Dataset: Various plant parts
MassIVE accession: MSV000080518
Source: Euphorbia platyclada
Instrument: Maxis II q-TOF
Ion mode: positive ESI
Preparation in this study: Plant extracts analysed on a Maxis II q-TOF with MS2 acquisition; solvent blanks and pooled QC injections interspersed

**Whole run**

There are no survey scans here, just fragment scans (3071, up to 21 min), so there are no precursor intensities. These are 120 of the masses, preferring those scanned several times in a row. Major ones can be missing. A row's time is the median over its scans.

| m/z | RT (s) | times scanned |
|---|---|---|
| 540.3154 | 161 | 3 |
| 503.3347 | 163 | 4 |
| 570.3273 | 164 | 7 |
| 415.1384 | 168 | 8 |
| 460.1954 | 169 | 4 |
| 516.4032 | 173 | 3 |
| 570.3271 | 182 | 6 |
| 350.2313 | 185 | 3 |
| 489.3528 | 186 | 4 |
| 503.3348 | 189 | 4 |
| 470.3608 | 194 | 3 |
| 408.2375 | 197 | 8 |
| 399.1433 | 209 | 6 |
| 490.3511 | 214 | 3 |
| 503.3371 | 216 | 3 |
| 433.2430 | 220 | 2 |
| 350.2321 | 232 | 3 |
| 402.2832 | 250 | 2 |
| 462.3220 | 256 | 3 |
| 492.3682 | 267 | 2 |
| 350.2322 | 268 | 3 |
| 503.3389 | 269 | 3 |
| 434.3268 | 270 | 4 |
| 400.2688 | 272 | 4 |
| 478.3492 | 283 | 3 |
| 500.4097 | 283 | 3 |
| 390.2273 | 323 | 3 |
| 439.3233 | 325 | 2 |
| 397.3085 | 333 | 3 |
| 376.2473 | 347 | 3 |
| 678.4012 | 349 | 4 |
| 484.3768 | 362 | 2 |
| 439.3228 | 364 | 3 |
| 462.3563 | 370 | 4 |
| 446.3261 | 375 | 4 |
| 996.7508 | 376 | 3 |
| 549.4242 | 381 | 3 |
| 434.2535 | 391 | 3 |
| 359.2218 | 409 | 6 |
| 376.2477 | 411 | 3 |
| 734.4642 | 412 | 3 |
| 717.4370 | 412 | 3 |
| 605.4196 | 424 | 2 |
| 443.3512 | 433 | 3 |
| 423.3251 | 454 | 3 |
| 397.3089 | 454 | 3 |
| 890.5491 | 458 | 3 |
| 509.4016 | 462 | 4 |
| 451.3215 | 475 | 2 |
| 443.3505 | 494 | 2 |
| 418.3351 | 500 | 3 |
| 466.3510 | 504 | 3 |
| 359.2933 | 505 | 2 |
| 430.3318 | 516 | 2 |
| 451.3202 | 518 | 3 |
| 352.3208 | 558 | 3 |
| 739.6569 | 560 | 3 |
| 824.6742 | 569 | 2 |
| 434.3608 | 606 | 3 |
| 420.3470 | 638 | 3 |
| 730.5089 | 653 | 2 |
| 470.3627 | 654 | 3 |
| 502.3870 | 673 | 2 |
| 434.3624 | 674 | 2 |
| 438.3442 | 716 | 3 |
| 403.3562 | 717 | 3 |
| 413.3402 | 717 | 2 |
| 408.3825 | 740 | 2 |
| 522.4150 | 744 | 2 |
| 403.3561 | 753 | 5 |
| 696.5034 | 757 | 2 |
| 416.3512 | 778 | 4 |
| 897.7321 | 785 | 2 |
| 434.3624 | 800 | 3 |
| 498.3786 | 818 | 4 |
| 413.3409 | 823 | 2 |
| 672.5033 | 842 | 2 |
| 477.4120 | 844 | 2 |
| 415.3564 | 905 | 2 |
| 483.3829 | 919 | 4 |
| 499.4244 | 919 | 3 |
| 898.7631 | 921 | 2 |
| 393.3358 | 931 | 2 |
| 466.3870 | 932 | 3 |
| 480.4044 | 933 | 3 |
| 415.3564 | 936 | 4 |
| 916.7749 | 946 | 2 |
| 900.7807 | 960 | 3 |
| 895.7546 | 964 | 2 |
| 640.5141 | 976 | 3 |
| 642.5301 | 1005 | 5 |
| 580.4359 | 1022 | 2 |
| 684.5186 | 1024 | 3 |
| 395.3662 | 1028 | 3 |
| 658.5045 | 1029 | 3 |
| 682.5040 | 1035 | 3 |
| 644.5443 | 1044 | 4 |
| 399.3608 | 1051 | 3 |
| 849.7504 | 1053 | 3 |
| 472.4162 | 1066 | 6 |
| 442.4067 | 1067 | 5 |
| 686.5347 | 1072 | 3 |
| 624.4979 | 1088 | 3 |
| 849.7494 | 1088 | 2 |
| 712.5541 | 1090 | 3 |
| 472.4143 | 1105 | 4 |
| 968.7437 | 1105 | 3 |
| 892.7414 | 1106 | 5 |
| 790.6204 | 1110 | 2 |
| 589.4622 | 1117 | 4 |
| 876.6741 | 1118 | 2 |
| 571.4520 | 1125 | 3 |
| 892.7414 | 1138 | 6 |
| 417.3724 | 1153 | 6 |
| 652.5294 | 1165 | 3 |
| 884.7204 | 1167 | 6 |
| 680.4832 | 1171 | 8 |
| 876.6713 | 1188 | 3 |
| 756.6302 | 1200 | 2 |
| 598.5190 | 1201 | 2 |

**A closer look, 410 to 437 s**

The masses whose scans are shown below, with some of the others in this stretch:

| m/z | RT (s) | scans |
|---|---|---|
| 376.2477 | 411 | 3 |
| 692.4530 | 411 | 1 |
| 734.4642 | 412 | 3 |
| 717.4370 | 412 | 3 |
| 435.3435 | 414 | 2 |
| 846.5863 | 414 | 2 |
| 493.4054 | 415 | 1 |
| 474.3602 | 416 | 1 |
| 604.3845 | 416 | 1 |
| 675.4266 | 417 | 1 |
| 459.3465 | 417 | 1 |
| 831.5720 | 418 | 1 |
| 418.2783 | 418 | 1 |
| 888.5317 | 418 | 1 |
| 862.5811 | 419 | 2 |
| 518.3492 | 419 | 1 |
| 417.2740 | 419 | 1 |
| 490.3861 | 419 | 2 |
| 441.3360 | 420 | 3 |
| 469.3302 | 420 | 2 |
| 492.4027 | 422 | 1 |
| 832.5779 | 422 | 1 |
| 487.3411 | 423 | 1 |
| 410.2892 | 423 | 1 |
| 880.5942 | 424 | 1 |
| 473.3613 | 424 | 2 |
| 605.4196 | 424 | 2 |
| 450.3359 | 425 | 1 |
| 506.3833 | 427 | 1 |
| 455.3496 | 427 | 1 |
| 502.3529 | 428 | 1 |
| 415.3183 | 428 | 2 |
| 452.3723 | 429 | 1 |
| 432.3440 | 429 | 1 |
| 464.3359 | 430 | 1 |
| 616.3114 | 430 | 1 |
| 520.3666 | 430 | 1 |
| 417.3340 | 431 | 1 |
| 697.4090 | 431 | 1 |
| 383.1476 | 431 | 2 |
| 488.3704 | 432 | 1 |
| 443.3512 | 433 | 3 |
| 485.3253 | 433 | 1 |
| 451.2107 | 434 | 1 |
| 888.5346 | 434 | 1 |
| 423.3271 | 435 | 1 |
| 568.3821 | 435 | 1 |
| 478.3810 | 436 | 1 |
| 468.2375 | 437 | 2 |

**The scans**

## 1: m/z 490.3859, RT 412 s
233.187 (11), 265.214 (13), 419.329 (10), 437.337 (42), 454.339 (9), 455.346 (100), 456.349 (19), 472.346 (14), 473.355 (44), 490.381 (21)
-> Ion C30H52NO4+, likely [M+NH4]+ of C30H48O4; structure open. (p = 0.96).
Annotated peaks: 233.187 = C16H25O+; 265.214 = C17H29O2+; 419.329 = C30H43O+; 437.337 = C30H45O2+ (2 H2O + NH3 lost); 455.346 = C30H47O3+ (H2O + NH3 lost)

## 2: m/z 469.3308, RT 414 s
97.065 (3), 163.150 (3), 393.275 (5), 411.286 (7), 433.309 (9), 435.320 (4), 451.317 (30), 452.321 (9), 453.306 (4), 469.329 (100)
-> Ion formula C30H45O4+; adduct and structure open. (p = 0.97).
Annotated peaks: 97.065 = C6H9O+; 393.275 = C27H37O2+ (C3H8O2 lost); 411.286 = C27H39O3+ (C3H6O lost); 433.309 = C30H41O2+ (2 H2O lost); 451.317 = C30H43O3+ (H2O lost); 469.329 = C30H45O4+ (precursor)
Chance of each structure: 0.10 11-Anhydro-16-oxoalisol A, CC(CC(O)C(O)C(C)(C)O)C1=C2C=CC3C4(C)CCC(=O)C(C)(C)C4CCC3(C)C2(C)CC1=O as [M+H-H2O]+; 0.03 27-hydroxylanosta-8,25-diene-3,7,24-trione, C=C(CO)C(=O)CCC(C)C1CCC2(C)C3=C(CCC12C)C1(C)CCC(=O)C(C)(C)C1CC3=O as [M+H]+; 0.87 something else

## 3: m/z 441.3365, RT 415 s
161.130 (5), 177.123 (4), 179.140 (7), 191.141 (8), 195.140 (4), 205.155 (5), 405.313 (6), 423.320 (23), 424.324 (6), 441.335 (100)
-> Best ion formula, uncertain: C29H45O3+. (p = 0.61).
Annotated peaks: 191.141 = C13H19O+; 195.140 = C12H19O2+; 405.313 = C29H41O+ (2 H2O lost); 423.320 = C29H43O2+ (H2O lost); 441.335 = C29H45O3+ (precursor)

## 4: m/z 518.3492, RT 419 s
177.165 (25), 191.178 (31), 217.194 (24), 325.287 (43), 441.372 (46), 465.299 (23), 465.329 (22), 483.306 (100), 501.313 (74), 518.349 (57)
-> Ion C30H48NO6+, likely [M+NH4]+ of C30H44O6; structure open. This scan alone may not settle the call. (p = 0.88).
Annotated peaks: 325.287 = C24H37+ (C6H11NO6 lost); 465.299 = C30H41O4+ (2 H2O + NH3 lost); 483.306 = C30H43O5+ (H2O + NH3 lost); 518.349 = C30H48NO6+ (precursor)

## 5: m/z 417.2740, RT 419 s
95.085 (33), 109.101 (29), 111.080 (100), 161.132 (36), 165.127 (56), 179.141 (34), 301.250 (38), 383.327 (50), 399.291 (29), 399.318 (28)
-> Small ions: 109.101 C8H13+.

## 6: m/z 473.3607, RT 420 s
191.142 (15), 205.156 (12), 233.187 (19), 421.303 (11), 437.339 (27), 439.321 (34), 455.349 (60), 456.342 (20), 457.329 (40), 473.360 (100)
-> Best ion formula, uncertain: C30H49O4+. (p = 0.78).
Annotated peaks: 191.142 = C13H19O+; 205.156 = C14H21O+; 437.339 = C30H45O2+ (2 H2O lost); 439.321 = C29H43O3+; 455.349 = C30H47O3+ (H2O lost); 457.329 = C29H45O4+ (CH4 lost); 473.360 = C30H49O4+ (precursor)

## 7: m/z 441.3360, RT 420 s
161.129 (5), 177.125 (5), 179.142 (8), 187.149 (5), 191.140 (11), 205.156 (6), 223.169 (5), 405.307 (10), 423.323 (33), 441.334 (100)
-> Best ion formula, uncertain: C29H45O3+. (p = 0.79).
Annotated peaks: 177.125 = C12H17O+; 179.142 = C12H19O+; 187.149 = C14H19+; 223.169 = C14H23O2+; 423.323 = C29H43O2+ (H2O lost); 441.334 = C29H45O3+ (precursor)

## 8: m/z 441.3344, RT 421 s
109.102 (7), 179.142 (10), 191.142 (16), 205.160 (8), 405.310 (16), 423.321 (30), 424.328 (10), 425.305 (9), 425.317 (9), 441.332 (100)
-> Ion formula C29H45O3+; adduct and structure open. This scan alone may not settle the call. (p = 0.94).
Annotated peaks: 109.102 = C8H13+; 179.142 = C12H19O+; 191.142 = C13H19O+; 205.160 = C14H21O+; 405.310 = C29H41O+ (2 H2O lost); 423.321 = C29H43O2+ (H2O lost); 425.305 = C28H41O3+ (CH4 lost); 441.332 = C29H45O3+ (precursor)

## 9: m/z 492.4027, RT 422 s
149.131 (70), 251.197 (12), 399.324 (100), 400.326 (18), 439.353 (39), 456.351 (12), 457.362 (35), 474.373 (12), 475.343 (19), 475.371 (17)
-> Ion C30H54NO4+, likely [M+NH4]+ of C30H50O4; structure open. (p = 0.80).
Annotated peaks: 251.197 = C16H27O2+; 399.324 = C27H43O2+; 439.353 = C30H47O2+ (2 H2O + NH3 lost); 457.362 = C30H49O3+ (H2O + NH3 lost)

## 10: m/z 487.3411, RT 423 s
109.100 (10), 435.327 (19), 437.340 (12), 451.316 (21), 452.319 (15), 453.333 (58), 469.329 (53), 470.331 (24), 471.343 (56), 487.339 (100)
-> Ion formula C30H47O5+; adduct and structure open.

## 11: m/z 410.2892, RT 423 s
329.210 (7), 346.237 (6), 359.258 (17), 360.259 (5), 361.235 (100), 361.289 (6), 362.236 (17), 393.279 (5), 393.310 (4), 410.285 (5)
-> Best ion formula, uncertain: C23H40NO5+. (p = 0.80).
Annotated peaks: 329.210 = C21H29O3+; 346.237 = C21H32NO3+; 361.235 = C22H33O4+; 410.285 = C23H40NO5+ (precursor)

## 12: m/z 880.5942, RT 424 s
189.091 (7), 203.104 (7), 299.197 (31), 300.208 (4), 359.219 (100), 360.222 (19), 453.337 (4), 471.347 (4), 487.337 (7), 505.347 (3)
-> Tentatively the lipid PI 36:2 (C45H83O13P, [M+NH4]+). (p = 0.57).
Annotated peaks: 189.091 = C12H13O2+; 203.104 = C13H15O2+; 487.337 = C23H52O8P+

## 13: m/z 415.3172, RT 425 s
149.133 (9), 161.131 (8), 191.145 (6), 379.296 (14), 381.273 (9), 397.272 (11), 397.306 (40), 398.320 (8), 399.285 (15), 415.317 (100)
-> Ion C27H43O3+, likely [M+H]+ of C27H42O3; structure open. This scan alone may not settle the call. (p = 0.77).
Annotated peaks: 379.296 = C27H39O+ (2 H2O lost); 397.306 = C27H41O2+ (H2O lost); 399.285 = C26H39O3+ (CH4 lost); 415.317 = C27H43O3+ (precursor)

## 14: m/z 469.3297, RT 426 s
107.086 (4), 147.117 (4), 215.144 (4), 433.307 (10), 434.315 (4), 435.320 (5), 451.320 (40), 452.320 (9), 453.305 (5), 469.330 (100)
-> Ion formula C30H45O4+; adduct and structure open. (p = 0.95).
Annotated peaks: 107.086 = C8H11+; 147.117 = C11H15+; 215.144 = C15H19O+; 433.307 = C30H41O2+ (2 H2O lost); 451.320 = C30H43O3+ (H2O lost); 469.330 = C30H45O4+ (precursor)
Chance of each structure for C30H46O5 [M+H-H2O]+: 0.21 11-Anhydro-16-oxoalisol A, CC(CC(O)C(O)C(C)(C)O)C1=C2C=CC3C4(C)CCC(=O)C(C)(C)C4CCC3(C)C2(C)CC1=O; 0.79 something else

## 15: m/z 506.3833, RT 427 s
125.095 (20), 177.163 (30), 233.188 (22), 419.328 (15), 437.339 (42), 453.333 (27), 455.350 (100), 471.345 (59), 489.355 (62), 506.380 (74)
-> Ion C30H52NO5+, likely [M+NH4]+ of C30H48O5; structure open. (p = 0.92).
Annotated peaks: 125.095 = C8H13O+; 233.188 = C16H25O+; 453.333 = C30H45O3+ (2 H2O + NH3 lost); 471.345 = C30H47O4+ (H2O + NH3 lost); 489.355 = C30H49O5+ (NH3 lost); 506.380 = C30H52NO5+ (precursor)

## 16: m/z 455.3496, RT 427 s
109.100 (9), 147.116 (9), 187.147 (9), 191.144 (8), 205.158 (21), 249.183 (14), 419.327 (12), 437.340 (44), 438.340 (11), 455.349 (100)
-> Ion formula C30H47O3+; adduct and structure open. This scan alone may not settle the call. (p = 0.90).
Annotated peaks: 109.100 = C8H13+; 147.116 = C11H15+; 187.147 = C14H19+; 191.144 = C13H19O+; 205.158 = C14H21O+; 249.183 = C16H25O2+; 419.327 = C30H43O+ (2 H2O lost); 437.340 = C30H45O2+ (H2O lost); 455.349 = C30H47O3+ (precursor)

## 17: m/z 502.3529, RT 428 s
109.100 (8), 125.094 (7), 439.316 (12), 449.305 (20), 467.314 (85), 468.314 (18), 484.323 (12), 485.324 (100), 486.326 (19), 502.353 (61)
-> Ion C30H48NO5+, likely [M+NH4]+ of C30H44O5; structure open. (p = 0.82).
Annotated peaks: 109.100 = C8H13+; 125.094 = C8H13O+; 439.316 = C29H43O3+ (CH5NO2 lost); 449.305 = C30H41O3+ (2 H2O + NH3 lost); 467.314 = C30H43O4+ (H2O + NH3 lost); 468.314 = C29H42NO4+; 485.324 = C30H45O5+ (NH3 lost); 502.353 = C30H48NO5+ (precursor)

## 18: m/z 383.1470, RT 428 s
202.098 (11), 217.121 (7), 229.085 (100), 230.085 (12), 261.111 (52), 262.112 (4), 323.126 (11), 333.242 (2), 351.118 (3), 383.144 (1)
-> Ion C22H23O6+, likely [M+H]+ of C22H22O6; structure open. (p = 0.76).
Annotated peaks: 217.121 = C14H17O2+ (C8H6O4 lost); 229.085 = C14H13O3+ (C8H10O3 lost); 261.111 = C15H17O4+ (C7H6O2 lost); 323.126 = C20H19O4+ (C2H4O2 lost); 383.144 = C22H23O6+ (precursor)

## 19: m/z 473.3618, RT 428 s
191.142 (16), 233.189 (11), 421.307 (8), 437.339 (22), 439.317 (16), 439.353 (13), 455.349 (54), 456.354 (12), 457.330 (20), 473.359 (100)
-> Ion C30H49O4+, likely [M+H]+ of C30H48O4; structure open. (p = 0.80).
Annotated peaks: 191.142 = C13H19O+; 233.189 = C16H25O+; 421.307 = C29H41O2+; 437.339 = C30H45O2+ (2 H2O lost); 439.317 = C29H43O3+; 455.349 = C30H47O3+ (H2O lost); 457.330 = C29H45O4+ (CH4 lost); 473.359 = C30H49O4+ (precursor)

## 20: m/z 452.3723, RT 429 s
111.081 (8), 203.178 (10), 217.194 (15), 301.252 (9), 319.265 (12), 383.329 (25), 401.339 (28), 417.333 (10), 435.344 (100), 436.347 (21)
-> Ion C27H50NO4+, likely [M+NH4]+ of C27H46O4; structure open. (p = 0.95).
Annotated peaks: 111.081 = C7H11O+; 319.265 = C21H35O2+ (C6H15NO2 lost); 417.333 = C27H45O3+ (H2O + NH3 lost); 435.344 = C27H47O4+ (NH3 lost)

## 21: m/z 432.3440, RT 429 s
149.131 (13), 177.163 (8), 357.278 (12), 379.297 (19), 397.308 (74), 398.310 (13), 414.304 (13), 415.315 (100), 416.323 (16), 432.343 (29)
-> Ion formula C27H46NO3+; adduct and structure open. (p = 1.00).
Annotated peaks: 357.278 = C24H37O2+ (C3H9NO lost); 379.297 = C27H39O+ (2 H2O + NH3 lost); 397.308 = C27H41O2+ (H2O + NH3 lost); 415.315 = C27H43O3+ (NH3 lost); 432.343 = C27H46NO3+ (precursor)

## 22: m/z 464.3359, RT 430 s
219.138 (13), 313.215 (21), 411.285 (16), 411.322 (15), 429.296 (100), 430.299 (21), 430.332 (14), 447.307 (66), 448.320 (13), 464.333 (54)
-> Best ion formula, uncertain: C27H46NO5+. (p = 0.81).
Annotated peaks: 219.138 = C14H19O2+; 411.285 = C27H39O3+ (2 H2O + NH3 lost); 429.296 = C27H41O4+ (H2O + NH3 lost); 447.307 = C27H43O5+ (NH3 lost); 464.333 = C27H46NO5+ (precursor)

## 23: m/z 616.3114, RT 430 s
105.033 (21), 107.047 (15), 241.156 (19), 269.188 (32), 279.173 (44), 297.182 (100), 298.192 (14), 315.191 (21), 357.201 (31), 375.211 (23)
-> Ion formula C33H46NO10+; adduct and structure open. (p = 0.91).
Annotated peaks: 105.033 = C7H5O+; 241.156 = C17H21O+; 269.188 = C19H25O+; 279.173 = C20H23O+; 297.182 = C20H25O2+

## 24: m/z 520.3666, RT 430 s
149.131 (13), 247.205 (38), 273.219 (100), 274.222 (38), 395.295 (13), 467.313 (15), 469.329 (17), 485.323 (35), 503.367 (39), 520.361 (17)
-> Ion C30H50NO6+, likely [M+NH4]+ of C30H46O6; structure open. This scan alone may not settle the call. (p = 0.83).
Annotated peaks: 247.205 = C17H27O+; 273.219 = C19H29O+; 395.295 = C27H39O2+; 467.313 = C30H43O4+ (2 H2O + NH3 lost); 485.323 = C30H45O5+ (H2O + NH3 lost); 520.361 = C30H50NO6+ (precursor)

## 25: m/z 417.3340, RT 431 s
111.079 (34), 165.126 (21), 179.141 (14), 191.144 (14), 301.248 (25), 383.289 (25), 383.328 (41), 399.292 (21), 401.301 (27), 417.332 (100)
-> Ion formula C27H45O3+; adduct and structure open. (p = 1.00).
Annotated peaks: 111.079 = C7H11O+; 165.126 = C11H17O+; 179.141 = C12H19O+; 191.144 = C13H19O+; 301.248 = C21H33O+ (C6H12O2 lost); 401.301 = C26H41O3+ (CH4 lost); 417.332 = C27H45O3+ (precursor)

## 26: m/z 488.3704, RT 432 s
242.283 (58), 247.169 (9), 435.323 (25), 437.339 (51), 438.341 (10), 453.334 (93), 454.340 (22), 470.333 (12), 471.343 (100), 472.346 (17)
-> Ion formula C30H50NO4+; adduct and structure open. (p = 1.00).
Annotated peaks: 242.283 = C16H36N+; 247.169 = C16H23O2+; 435.323 = C30H43O2+ (2 H2O + NH3 lost); 453.334 = C30H45O3+ (H2O + NH3 lost); 471.343 = C30H47O4+ (NH3 lost)

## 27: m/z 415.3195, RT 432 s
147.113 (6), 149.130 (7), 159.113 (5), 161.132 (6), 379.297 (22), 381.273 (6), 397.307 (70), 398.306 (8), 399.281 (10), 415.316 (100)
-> Ion C27H43O3+, likely [M+H]+ of C27H42O3; structure open. (p = 0.79).
Annotated peaks: 379.297 = C27H39O+ (2 H2O lost); 397.307 = C27H41O2+ (H2O lost); 415.316 = C27H43O3+ (precursor)

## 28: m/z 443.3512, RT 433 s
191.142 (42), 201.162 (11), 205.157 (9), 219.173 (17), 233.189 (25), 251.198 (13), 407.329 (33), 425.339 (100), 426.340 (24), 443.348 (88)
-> Ion C29H47O3+, likely [M+H]+ of C29H46O3; structure open. (p = 0.77).
Annotated peaks: 191.142 = C13H19O+; 201.162 = C15H21+; 205.157 = C14H21O+; 219.173 = C15H23O+; 233.189 = C16H25O+; 251.198 = C16H27O2+ (C13H20O lost); 407.329 = C29H43O+ (2 H2O lost); 425.339 = C29H45O2+ (H2O lost); 443.348 = C29H47O3+ (precursor)

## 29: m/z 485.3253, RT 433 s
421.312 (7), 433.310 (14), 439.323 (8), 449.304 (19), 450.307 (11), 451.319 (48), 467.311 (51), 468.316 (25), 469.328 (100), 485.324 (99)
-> Ion formula C30H45O5+; adduct and structure open.

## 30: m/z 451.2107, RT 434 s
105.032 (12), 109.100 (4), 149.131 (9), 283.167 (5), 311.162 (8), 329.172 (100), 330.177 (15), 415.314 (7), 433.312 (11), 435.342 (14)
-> Best ion formula, uncertain: C27H31O6+. (p = 0.57).
Annotated peaks: 105.032 = C7H5O+; 109.100 = C8H13+; 283.167 = C19H23O2+ (C8H8O4 lost); 311.162 = C20H23O3+ (C7H8O3 lost); 329.172 = C20H25O4+ (C7H6O2 lost)

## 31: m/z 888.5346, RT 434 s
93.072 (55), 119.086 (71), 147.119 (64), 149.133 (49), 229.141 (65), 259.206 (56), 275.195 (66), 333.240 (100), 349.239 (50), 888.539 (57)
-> Small ions: 93.072 C7H9+.

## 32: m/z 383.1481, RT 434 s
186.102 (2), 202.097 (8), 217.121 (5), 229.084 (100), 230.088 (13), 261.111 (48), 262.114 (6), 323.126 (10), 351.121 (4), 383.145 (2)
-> Ion C22H23O6+, likely [M+H]+ of C22H22O6; structure open. (p = 0.76).
Annotated peaks: 217.121 = C14H17O2+ (C8H6O4 lost); 229.084 = C14H13O3+ (C8H10O3 lost); 261.111 = C15H17O4+ (C7H6O2 lost); 323.126 = C20H19O4+ (C2H4O2 lost); 351.121 = C21H19O5+ (CH4O lost); 383.145 = C22H23O6+ (precursor)

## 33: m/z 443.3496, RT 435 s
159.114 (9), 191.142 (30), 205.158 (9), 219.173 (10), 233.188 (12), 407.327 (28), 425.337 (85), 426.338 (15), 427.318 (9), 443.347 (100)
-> Ion C29H47O3+, likely [M+H]+ of C29H46O3; structure open. (p = 0.76).
Annotated peaks: 191.142 = C13H19O+; 205.158 = C14H21O+; 219.173 = C15H23O+; 233.188 = C16H25O+; 407.327 = C29H43O+ (2 H2O lost); 425.337 = C29H45O2+ (H2O lost); 427.318 = C28H43O3+ (CH4 lost); 443.347 = C29H47O3+ (precursor)

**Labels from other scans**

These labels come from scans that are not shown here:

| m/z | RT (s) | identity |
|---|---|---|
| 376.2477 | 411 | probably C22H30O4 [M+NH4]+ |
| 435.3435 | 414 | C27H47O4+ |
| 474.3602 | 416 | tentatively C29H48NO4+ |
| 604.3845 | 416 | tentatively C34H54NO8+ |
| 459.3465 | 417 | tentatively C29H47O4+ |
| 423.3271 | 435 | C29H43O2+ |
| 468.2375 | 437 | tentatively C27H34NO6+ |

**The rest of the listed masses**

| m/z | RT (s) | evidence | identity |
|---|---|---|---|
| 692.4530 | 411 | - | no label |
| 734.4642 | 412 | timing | probably [2M+NH4]+ of the molecule that gives 376.2477 (C22H30O4) |
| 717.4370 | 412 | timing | probably [2M+H]+ of the molecule that gives 376.2477 (C22H30O4) |
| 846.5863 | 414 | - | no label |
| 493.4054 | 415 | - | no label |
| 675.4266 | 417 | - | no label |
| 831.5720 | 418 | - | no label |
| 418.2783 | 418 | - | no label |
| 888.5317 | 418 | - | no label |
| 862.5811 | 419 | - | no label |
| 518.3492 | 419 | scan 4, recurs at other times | probably C30H44O6 [M+NH4]+ (perhaps background, or a peak's tail) |
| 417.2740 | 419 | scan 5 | no label |
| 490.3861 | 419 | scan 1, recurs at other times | probably C30H48O4 [M+NH4]+ (perhaps background, or a peak's tail) |
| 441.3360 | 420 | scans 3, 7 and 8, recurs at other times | tentatively C29H45O3+ (perhaps background, or a peak's tail) |
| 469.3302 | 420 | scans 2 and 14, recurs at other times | C30H45O4+ (perhaps background, or a peak's tail) |
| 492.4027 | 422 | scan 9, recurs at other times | probably C30H50O4 [M+NH4]+ (perhaps background, or a peak's tail) |
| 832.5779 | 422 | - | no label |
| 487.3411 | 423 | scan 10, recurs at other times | probably C30H47O5+ (perhaps background, or a peak's tail) |
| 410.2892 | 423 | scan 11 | tentatively C23H40NO5+ |
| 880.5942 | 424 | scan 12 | tentatively PI 36:2, C45H83O13P [M+NH4]+ |
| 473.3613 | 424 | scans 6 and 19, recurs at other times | probably C30H48O4 [M+H]+ (perhaps background, or a peak's tail) |
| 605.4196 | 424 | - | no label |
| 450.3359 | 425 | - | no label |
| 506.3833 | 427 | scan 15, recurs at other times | probably C30H48O5 [M+NH4]+ (perhaps background, or a peak's tail) |
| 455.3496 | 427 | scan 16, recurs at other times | probably C30H47O3+ (perhaps background, or a peak's tail) |
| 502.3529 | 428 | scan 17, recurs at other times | probably C30H44O5 [M+NH4]+ (perhaps background, or a peak's tail) |
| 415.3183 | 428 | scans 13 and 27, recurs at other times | probably C27H42O3 [M+H]+ (perhaps background, or a peak's tail) |
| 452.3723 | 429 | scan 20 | probably C27H46O4 [M+NH4]+ |
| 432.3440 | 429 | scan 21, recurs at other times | C27H46NO3+ (perhaps background, or a peak's tail) |
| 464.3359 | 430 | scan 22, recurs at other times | tentatively C27H46NO5+ (perhaps background, or a peak's tail) |
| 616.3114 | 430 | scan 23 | C33H46NO10+ |
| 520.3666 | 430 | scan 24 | probably C30H46O6 [M+NH4]+ |
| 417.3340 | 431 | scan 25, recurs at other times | C27H45O3+ (perhaps background, or a peak's tail) |
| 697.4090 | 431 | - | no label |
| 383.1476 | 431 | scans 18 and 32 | probably C22H22O6 [M+H]+ |
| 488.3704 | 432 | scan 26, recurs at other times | C30H50NO4+ (perhaps background, or a peak's tail) |
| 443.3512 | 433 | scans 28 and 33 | probably C29H46O3 [M+H]+ |
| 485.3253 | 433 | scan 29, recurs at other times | probably C30H45O5+ (perhaps background, or a peak's tail) |
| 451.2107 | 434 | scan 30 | tentatively C27H31O6+ |
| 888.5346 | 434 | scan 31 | no label |
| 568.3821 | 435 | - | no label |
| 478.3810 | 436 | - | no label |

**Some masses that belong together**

- At 411 s, 3 masses probably come from one molecule, C22H30O4: 376.2477 [M+NH4]+, 717.4370 [2M+H]+ and 734.4642 [2M+NH4]+.